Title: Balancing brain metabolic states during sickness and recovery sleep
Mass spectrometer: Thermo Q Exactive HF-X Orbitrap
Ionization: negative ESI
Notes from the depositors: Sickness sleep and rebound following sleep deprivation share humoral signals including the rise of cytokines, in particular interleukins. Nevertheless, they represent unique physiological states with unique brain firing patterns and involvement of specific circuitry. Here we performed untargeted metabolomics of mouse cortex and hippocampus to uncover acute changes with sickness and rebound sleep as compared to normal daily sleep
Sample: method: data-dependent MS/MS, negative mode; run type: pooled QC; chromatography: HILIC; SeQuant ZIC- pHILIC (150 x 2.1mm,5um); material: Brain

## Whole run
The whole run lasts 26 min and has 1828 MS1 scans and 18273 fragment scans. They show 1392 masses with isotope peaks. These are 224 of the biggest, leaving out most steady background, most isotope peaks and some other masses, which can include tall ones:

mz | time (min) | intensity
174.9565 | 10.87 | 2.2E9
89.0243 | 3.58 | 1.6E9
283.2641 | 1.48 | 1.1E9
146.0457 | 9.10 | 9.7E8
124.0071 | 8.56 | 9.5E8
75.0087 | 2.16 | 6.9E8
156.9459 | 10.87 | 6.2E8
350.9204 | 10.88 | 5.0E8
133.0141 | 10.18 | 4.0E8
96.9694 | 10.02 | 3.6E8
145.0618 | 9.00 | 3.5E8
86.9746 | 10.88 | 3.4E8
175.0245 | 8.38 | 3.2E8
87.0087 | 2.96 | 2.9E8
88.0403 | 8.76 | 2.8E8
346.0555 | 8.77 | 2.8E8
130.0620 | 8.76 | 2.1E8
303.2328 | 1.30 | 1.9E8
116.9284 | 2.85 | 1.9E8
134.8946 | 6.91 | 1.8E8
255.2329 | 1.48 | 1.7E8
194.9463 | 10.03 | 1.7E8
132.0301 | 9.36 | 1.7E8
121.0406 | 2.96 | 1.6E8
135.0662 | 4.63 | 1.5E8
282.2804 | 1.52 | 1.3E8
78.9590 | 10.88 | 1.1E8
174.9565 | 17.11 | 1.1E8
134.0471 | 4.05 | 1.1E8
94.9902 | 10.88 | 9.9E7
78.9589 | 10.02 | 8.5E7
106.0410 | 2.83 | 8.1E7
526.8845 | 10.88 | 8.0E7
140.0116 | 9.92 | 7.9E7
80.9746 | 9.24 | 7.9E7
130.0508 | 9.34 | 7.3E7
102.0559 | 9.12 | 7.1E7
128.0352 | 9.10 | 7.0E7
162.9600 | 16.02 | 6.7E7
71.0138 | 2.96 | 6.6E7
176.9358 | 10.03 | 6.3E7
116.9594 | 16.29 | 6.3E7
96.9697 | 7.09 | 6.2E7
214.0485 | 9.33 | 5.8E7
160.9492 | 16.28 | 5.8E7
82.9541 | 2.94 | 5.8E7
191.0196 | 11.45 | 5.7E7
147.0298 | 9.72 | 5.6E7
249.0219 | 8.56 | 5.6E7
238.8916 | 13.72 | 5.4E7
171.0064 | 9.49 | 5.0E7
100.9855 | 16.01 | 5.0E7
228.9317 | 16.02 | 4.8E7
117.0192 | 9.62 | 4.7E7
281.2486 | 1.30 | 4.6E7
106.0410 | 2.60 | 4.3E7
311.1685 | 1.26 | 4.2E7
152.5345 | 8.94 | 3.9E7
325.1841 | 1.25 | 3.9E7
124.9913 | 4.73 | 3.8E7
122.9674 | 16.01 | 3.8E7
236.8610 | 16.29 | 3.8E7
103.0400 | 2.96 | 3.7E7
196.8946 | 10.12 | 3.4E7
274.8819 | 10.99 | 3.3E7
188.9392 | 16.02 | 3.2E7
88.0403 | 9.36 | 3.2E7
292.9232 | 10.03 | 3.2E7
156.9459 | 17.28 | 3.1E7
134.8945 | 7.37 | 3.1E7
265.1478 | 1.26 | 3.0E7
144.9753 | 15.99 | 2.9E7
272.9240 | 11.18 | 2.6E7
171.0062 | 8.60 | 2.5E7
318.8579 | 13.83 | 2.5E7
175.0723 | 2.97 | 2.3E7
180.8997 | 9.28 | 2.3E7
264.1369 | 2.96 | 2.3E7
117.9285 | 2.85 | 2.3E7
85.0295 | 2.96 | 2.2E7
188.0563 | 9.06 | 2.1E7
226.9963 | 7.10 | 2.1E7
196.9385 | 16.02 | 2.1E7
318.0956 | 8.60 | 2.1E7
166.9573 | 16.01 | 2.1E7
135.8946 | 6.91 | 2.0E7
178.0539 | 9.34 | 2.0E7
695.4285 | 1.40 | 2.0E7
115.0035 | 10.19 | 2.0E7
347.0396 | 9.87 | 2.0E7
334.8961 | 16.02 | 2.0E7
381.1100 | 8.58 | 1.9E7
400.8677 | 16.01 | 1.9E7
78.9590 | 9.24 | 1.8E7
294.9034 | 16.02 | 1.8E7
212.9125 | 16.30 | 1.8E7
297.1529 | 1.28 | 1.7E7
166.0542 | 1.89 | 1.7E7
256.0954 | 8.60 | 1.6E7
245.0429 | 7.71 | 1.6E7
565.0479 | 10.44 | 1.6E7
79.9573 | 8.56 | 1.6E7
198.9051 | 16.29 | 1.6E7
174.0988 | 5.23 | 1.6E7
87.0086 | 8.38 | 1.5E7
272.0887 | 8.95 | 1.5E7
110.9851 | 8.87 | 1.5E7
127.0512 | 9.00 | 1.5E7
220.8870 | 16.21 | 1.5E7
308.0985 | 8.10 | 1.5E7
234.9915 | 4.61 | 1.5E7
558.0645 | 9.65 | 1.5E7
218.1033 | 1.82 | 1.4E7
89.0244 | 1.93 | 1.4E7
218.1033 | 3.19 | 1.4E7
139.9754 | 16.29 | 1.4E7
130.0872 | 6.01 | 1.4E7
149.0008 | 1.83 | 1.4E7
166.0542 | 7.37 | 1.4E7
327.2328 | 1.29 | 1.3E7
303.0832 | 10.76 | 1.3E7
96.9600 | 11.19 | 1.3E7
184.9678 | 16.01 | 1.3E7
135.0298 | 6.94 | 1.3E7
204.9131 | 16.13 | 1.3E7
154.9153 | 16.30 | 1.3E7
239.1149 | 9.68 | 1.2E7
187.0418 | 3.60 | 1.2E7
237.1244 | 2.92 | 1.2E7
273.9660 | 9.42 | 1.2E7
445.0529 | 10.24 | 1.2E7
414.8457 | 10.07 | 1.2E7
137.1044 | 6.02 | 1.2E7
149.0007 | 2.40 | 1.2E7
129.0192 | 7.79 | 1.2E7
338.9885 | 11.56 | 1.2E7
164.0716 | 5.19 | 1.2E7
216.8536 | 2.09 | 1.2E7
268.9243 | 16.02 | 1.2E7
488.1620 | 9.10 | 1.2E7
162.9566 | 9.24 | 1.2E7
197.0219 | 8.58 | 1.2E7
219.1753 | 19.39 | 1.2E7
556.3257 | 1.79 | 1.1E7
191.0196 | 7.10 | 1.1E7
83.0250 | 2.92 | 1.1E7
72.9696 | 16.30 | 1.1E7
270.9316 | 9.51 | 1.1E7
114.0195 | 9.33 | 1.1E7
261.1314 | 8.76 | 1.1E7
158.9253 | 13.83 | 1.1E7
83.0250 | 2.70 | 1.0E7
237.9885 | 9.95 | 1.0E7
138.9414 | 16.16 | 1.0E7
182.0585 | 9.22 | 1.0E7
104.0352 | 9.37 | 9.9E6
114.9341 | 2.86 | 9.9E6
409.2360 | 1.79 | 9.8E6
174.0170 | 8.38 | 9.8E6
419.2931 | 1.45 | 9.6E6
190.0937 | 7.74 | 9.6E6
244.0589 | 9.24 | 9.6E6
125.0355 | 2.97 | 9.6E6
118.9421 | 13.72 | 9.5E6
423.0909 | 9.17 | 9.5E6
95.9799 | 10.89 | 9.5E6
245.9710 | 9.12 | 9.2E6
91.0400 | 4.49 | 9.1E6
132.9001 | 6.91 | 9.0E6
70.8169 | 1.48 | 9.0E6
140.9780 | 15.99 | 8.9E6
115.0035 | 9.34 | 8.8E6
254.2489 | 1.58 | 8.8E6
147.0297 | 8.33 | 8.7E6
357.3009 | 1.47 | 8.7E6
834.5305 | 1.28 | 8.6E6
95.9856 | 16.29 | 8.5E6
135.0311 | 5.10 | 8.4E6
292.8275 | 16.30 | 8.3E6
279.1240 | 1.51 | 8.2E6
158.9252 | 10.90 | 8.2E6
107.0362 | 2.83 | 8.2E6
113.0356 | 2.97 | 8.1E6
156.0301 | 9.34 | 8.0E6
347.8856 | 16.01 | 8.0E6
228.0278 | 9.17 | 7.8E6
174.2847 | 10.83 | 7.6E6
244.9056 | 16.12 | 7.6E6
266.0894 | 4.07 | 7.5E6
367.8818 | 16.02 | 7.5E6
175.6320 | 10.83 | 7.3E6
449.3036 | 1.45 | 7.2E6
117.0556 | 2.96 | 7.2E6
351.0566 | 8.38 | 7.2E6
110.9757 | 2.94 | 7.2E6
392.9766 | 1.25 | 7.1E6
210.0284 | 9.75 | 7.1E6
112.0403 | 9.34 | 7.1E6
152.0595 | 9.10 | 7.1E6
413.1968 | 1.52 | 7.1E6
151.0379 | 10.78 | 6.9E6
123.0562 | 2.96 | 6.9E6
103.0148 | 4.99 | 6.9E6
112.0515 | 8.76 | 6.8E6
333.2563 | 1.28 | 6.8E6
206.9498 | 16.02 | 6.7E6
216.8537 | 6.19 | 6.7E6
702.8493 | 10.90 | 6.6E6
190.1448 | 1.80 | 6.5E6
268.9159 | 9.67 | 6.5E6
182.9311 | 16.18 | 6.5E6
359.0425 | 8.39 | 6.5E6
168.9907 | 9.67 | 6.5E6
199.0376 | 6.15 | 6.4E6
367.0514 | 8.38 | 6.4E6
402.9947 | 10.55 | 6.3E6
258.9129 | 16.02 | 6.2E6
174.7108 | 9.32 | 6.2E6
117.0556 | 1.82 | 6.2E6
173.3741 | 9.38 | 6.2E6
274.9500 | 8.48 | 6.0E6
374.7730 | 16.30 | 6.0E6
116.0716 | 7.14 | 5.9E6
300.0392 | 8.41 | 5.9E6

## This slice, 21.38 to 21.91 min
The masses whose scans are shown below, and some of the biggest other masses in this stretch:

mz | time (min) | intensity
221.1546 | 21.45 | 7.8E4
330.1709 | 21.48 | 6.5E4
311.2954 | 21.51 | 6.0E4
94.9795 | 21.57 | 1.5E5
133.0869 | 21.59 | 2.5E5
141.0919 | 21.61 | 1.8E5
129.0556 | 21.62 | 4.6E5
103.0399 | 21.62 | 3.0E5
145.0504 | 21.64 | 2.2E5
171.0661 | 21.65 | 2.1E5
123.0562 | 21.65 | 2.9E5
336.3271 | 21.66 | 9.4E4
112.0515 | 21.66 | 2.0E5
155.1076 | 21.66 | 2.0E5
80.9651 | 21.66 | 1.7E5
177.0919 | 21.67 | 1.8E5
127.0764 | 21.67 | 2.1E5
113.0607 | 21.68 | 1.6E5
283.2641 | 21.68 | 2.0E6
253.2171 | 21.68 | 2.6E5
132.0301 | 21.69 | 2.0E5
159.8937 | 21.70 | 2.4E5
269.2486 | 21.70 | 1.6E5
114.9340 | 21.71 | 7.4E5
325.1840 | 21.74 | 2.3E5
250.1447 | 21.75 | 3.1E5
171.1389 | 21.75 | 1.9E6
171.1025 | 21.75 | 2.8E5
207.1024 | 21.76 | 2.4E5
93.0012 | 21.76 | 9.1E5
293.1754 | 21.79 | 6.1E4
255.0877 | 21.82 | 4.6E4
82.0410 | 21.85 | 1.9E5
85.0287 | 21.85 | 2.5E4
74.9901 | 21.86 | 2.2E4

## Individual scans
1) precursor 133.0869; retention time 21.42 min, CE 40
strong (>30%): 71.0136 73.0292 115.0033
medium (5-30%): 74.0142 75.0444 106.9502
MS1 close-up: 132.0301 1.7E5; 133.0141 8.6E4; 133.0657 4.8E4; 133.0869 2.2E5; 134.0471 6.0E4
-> The ion is C6H13O3-.

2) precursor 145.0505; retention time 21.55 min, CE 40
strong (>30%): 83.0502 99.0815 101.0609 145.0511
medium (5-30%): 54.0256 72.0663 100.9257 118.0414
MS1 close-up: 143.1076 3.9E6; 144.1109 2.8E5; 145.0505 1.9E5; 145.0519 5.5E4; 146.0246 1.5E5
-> The ion is C6H9O4-. Class: Fatty Acyls.
Peaks: 83.0502: C5H7O- (CH2O3 lost) | 101.0609: C5H9O2- (CO2 lost) | 145.0511: C6H9O4- (precursor)

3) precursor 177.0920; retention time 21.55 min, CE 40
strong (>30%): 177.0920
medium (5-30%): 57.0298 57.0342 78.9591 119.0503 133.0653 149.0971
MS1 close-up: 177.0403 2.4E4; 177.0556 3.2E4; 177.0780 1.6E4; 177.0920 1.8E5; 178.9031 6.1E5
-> Ion C11H13O2-, likely [M-H]- of C11H14O2; structure open.
Peaks: 57.0342: C3H5O- (C8H8O lost) | 119.0503: C8H7O- (C3H6O lost) | 133.0653: C9H9O- (C2H4O lost) | 149.0971: C10H13O- (CO lost) | 177.0920: C11H13O2- (precursor)

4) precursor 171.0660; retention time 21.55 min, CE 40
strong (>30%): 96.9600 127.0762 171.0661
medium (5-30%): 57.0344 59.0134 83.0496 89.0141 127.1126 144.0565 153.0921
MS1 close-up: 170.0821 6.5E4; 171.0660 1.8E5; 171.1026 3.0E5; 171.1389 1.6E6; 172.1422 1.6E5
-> The ion is C8H11O4-.
Peaks: 57.0344: C3H5O- (C5H6O3 lost) | 59.0134: C2H3O2- (C6H8O2 lost) | 83.0496: C5H7O- (C3H4O3 lost) | 127.0762: C7H11O2- (CO2 lost) | 171.0661: C8H11O4- (precursor)

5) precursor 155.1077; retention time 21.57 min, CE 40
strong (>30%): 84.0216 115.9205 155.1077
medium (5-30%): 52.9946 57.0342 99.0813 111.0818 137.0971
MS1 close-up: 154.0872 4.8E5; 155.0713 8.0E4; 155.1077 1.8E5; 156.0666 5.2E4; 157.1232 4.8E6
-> Ion C9H15O2-, likely [M-H]- of C9H16O2; structure open.
Peaks: 57.0342: C3H5O- (C6H10O lost) | 99.0813: C6H11O- (C3H4O lost) | 111.0818: C7H11O- (C2H4O lost) | 137.0971: C9H13O- (H2O lost) | 155.1077: C9H15O2- (precursor)
Chance of each structure for C9H16O2 [M-H]-: 4-Hydroxynonenal, CCCCCC(O)C=CC=O (0.21) | not listed (0.79)

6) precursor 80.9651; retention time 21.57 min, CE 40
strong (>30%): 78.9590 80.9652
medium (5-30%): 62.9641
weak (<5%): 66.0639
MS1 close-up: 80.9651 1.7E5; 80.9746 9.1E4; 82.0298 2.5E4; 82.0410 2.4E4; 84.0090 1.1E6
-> Reads as inorganic or metal-containing ion.

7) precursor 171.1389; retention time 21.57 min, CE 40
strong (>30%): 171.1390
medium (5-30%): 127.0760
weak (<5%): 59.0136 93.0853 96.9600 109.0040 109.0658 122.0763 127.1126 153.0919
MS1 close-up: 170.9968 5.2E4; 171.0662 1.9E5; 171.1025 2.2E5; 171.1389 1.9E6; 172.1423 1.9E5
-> Ion C10H19O2-, likely [M-H]- of C10H20O2; structure open.
Peaks: 59.0136: C2H3O2- (C8H16 lost) | 109.0658: C7H9O- | 127.0760: C7H11O2- (C3H8 lost) | 127.1126: C8H15O- (C2H4O lost) | 171.1390: C10H19O2- (precursor)

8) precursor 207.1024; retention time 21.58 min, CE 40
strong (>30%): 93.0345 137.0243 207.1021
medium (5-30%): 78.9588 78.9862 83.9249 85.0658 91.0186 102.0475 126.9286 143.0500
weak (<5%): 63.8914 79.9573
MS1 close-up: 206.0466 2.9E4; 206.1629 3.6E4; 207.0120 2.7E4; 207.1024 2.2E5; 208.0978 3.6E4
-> Ion C12H15O3-, likely [M-H]- of C12H16O3; structure open.
Peaks: 85.0658: C5H9O- (C7H6O2 lost) | 93.0345: C6H5O- (C6H10O2 lost) | 137.0243: C7H5O3- (C5H10 lost) | 143.0500: C10H7O- | 207.1021: C12H15O3- (precursor)
Chance of each structure for C12H16O3 [M-H]-: Isoamyl salicylate, CC(C)CCOC(=O)c1ccccc1O (0.35) | Amyl salicylate, CCCCCOC(=O)c1ccccc1O (0.21) | 2-methylbutyl 2-hydroxybenzoate, CCC(C)COC(=O)c1ccccc1O (0.04) | not listed (0.40)

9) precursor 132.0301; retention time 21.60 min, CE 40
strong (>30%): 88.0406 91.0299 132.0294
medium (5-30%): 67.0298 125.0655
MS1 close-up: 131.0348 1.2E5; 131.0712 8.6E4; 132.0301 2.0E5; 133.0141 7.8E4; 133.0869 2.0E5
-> The ion is C4H6NO4-. Class: Carboxylic acids and derivatives.
Peaks: 88.0406: C3H6NO2- (CO2 lost) | 132.0294: C4H6NO4- (precursor)

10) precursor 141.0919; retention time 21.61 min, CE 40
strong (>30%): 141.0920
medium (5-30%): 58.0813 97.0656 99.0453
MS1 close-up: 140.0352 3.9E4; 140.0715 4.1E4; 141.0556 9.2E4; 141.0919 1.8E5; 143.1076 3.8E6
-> Ion C8H13O2-, likely [M-H]- of C8H14O2; structure open. The spectrum may be mixed.
Peaks: 97.0656: C6H9O- (C2H4O lost) | 99.0453: C5H7O2- (C3H6 lost) | 141.0920: C8H13O2- (precursor)

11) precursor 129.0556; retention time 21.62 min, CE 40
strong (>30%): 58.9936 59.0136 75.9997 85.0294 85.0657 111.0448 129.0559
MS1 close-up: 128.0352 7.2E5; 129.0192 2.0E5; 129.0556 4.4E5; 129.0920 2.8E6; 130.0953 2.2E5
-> The ion is C6H9O3-.
Peaks: 59.0136: C2H3O2- (C4H6O lost) | 85.0294: C4H5O2- (C2H4O lost) | 85.0657: C5H9O- (CO2 lost) | 111.0448: C6H7O2- (H2O lost) | 129.0559: C6H9O3- (precursor)

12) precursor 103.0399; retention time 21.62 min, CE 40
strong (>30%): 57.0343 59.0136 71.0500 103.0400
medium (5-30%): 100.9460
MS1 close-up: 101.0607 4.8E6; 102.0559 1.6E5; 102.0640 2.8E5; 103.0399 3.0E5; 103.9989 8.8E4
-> The ion is C4H7O3-.
Peaks: 57.0343: C3H5O- (CH2O2 lost) | 59.0136: C2H3O2- (C2H4O lost) | 103.0400: C4H7O3- (precursor)

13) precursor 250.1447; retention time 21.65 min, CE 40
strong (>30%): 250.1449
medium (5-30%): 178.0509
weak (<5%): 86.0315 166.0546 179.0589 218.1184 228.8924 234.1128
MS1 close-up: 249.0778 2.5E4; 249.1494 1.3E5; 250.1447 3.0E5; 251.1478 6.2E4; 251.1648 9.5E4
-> Ion C14H20NO3-, likely [M-H]- of C14H21NO3; structure open.
Peaks: 178.0509: C9H8NO3- (C5H12 lost) | 179.0589: C9H9NO3-• | 218.1184: C13H16NO2- (CH4O lost) | 234.1128: C13H16NO3- (CH4 lost) | 250.1449: C14H20NO3- (precursor)

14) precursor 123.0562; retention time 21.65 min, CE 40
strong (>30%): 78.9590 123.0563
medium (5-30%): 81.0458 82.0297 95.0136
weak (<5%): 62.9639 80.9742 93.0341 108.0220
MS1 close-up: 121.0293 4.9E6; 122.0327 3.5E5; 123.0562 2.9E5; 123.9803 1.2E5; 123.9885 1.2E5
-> Ion C6H7N2O-, likely [M-H]- of C6H8N2O; structure open.

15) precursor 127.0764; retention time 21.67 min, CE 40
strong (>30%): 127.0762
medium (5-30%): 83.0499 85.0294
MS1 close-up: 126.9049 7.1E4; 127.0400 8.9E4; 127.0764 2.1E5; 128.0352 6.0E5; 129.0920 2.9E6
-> Ion C7H11O2-, likely [M-H]- of C7H12O2; structure open.
Peaks: 83.0499: C5H7O- (C2H4O lost) | 85.0294: C4H5O2- (C3H6 lost) | 127.0762: C7H11O2- (precursor)

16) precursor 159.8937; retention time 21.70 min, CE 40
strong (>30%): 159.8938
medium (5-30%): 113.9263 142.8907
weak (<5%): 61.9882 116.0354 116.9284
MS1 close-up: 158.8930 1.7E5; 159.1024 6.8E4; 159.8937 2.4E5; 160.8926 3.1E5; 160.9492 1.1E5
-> Reads as inorganic or metal-containing ion.

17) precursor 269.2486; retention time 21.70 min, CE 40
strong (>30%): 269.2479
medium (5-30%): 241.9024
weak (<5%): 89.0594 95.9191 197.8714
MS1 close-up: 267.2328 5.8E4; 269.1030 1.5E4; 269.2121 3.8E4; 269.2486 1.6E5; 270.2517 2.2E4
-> The ion is C17H33O2-.

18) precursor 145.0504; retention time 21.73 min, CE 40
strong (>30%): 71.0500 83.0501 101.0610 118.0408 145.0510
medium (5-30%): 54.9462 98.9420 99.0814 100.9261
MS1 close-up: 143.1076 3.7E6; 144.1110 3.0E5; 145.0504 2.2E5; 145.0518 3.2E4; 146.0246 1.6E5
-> The ion is C6H9O4-. Class: Fatty Acyls.
Peaks: 71.0500: C4H7O- (C2H2O3 lost) | 83.0501: C5H7O- (CH2O3 lost) | 101.0610: C5H9O2- (CO2 lost) | 145.0510: C6H9O4- (precursor)

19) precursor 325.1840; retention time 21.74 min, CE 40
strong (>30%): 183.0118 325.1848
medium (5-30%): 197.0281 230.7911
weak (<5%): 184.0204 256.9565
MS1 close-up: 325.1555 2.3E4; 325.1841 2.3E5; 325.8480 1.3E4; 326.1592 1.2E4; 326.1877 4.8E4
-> Ion C18H29O3S-, likely [M-H]- of C18H30O3S; structure open. Class: Benzene and substituted derivatives.
Peaks: 183.0118: C8H7O3S- (C10H22 lost) | 197.0281: C9H9O3S- (C9H20 lost) | 325.1848: C18H29O3S- (precursor)

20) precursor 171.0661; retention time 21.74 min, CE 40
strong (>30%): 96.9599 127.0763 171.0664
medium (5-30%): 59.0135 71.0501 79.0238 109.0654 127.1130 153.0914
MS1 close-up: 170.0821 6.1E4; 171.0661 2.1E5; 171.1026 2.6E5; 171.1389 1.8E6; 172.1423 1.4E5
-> The ion is C8H11O4-.
Peaks: 59.0135: C2H3O2- (C6H8O2 lost) | 71.0501: C4H7O- (C4H4O3 lost) | 109.0654: C7H9O- (CH2O3 lost) | 127.0763: C7H11O2- (CO2 lost) | 171.0664: C8H11O4- (precursor)

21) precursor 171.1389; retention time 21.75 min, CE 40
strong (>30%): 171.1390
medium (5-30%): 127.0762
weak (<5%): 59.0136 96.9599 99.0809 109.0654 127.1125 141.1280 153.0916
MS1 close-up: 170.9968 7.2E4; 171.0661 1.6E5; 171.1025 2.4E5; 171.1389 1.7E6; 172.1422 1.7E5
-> Ion C10H19O2-, likely [M-H]- of C10H20O2; structure open.
Peaks: 59.0136: C2H3O2- (C8H16 lost) | 99.0809: C6H11O- (C4H8O lost) | 109.0654: C7H9O- | 127.0762: C7H11O2- (C3H8 lost) | 127.1125: C8H15O- (C2H4O lost) | 141.1280: C9H17O- (CH2O lost) | 171.1390: C10H19O2- (precursor)

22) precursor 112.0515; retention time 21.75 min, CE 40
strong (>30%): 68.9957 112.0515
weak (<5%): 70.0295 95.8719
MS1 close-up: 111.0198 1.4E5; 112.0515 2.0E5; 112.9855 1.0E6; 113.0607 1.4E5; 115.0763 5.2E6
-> Ion C4H6N3O-, likely [M-H]- of C4H7N3O; structure open.

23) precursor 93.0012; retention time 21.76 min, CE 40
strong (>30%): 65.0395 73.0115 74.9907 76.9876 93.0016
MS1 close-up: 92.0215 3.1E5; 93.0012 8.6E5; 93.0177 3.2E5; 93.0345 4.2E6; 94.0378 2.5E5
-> Tentative composition C2H5O2S-. Another ion of the same compound would help confirm this. The spectrum may be mixed.

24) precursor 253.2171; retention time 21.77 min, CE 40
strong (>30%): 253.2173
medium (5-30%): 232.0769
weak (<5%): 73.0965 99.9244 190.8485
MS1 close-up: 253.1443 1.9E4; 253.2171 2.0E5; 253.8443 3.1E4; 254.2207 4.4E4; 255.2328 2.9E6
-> The ion is C16H29O2-.

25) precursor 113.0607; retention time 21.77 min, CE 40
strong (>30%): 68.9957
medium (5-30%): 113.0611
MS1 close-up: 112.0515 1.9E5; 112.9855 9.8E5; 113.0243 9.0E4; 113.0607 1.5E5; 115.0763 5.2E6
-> Ion C6H9O2-, likely [M-H]- of C6H10O2; structure open. Much of the strong signal is not assigned to this ion. The spectrum may be mixed.

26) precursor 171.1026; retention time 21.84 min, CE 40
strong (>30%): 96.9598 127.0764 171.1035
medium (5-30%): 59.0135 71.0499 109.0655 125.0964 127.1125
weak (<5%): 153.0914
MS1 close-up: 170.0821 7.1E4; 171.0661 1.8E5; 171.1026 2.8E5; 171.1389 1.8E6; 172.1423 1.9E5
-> Tentative composition C9H15O3-. The spectrum may be mixed.
Peaks: 59.0135: C2H3O2- (C7H12O lost) | 71.0499: C4H7O- (C5H8O2 lost) | 109.0655: C7H9O- (C2H6O2 lost) | 125.0964: C8H13O- (CH2O2 lost) | 127.0764: C7H11O2- (C2H4O lost) | 127.1125: C8H15O- (CO2 lost) | 153.0914: C9H13O2- (H2O lost) | 171.1035: C9H15O3- (precursor)

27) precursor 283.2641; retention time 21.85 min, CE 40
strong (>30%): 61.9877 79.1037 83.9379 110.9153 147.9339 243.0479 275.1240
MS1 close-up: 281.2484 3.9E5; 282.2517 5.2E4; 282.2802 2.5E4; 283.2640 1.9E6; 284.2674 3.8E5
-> Tentative composition C18H35O2-. Much of the strong signal is not assigned to this ion.

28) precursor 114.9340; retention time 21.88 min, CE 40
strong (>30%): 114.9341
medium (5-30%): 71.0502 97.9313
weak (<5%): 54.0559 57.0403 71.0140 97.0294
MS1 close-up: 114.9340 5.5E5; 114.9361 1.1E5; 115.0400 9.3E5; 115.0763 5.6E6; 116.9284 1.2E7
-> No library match. No confident formula. The spectrum may be mixed.

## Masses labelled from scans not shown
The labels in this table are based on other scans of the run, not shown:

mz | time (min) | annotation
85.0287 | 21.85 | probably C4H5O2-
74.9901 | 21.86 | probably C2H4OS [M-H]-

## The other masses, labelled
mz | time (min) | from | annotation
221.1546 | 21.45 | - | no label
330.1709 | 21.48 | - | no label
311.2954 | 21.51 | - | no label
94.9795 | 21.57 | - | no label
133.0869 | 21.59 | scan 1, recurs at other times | probably C6H13O3- (perhaps background, or a peak's tail)
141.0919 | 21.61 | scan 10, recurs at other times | probably C8H14O2 [M-H]- (the spectrum may be mixed) (perhaps background, or a peak's tail)
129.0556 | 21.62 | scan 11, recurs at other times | C6H9O3- (perhaps background, or a peak's tail)
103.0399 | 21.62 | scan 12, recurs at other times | C4H7O3- (perhaps background, or a peak's tail)
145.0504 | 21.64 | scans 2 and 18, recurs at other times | C6H9O4- (perhaps background, or a peak's tail)
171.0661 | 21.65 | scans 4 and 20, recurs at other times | C8H11O4- (perhaps background, or a peak's tail)
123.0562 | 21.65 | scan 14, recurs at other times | probably C6H8N2O [M-H]- (perhaps background, or a peak's tail)
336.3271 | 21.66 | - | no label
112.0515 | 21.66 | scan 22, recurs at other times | probably C4H7N3O [M-H]- (perhaps background, or a peak's tail)
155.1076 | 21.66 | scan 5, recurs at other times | probably C9H16O2 [M-H]- (perhaps background, or a peak's tail)
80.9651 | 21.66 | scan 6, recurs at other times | probably an inorganic or metal-containing ion (perhaps background, or a peak's tail)
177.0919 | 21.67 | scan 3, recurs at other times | probably C11H14O2 [M-H]- (perhaps background, or a peak's tail)
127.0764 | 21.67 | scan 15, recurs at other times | probably C7H12O2 [M-H]- (perhaps background, or a peak's tail)
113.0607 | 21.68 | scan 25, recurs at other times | probably C6H10O2 [M-H]- (the spectrum may be mixed) (perhaps background, or a peak's tail)
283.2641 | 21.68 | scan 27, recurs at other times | tentatively C18H35O2- (the spectrum may be mixed) (perhaps background, or a peak's tail)
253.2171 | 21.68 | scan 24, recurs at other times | probably C16H29O2- (perhaps background, or a peak's tail)
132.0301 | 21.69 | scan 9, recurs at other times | C4H6NO4- (perhaps background, or a peak's tail)
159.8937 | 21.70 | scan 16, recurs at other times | probably an inorganic or metal-containing ion (perhaps background, or a peak's tail)
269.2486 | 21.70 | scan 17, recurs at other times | probably C17H33O2- (perhaps background, or a peak's tail)
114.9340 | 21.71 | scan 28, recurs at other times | no label (perhaps background, or a peak's tail)
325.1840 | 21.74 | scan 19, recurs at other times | probably C18H30O3S [M-H]- (perhaps background, or a peak's tail)
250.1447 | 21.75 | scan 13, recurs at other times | probably C14H21NO3 [M-H]- (perhaps background, or a peak's tail)
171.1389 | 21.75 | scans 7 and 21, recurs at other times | probably C10H20O2 [M-H]- (perhaps background, or a peak's tail)
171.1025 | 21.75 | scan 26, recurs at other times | tentatively C9H15O3- (the spectrum may be mixed) (perhaps background, or a peak's tail)
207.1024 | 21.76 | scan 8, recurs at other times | probably C12H16O3 [M-H]- (perhaps background, or a peak's tail)
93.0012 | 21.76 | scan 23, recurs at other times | tentatively C2H5O2S- (the spectrum may be mixed) (perhaps background, or a peak's tail)
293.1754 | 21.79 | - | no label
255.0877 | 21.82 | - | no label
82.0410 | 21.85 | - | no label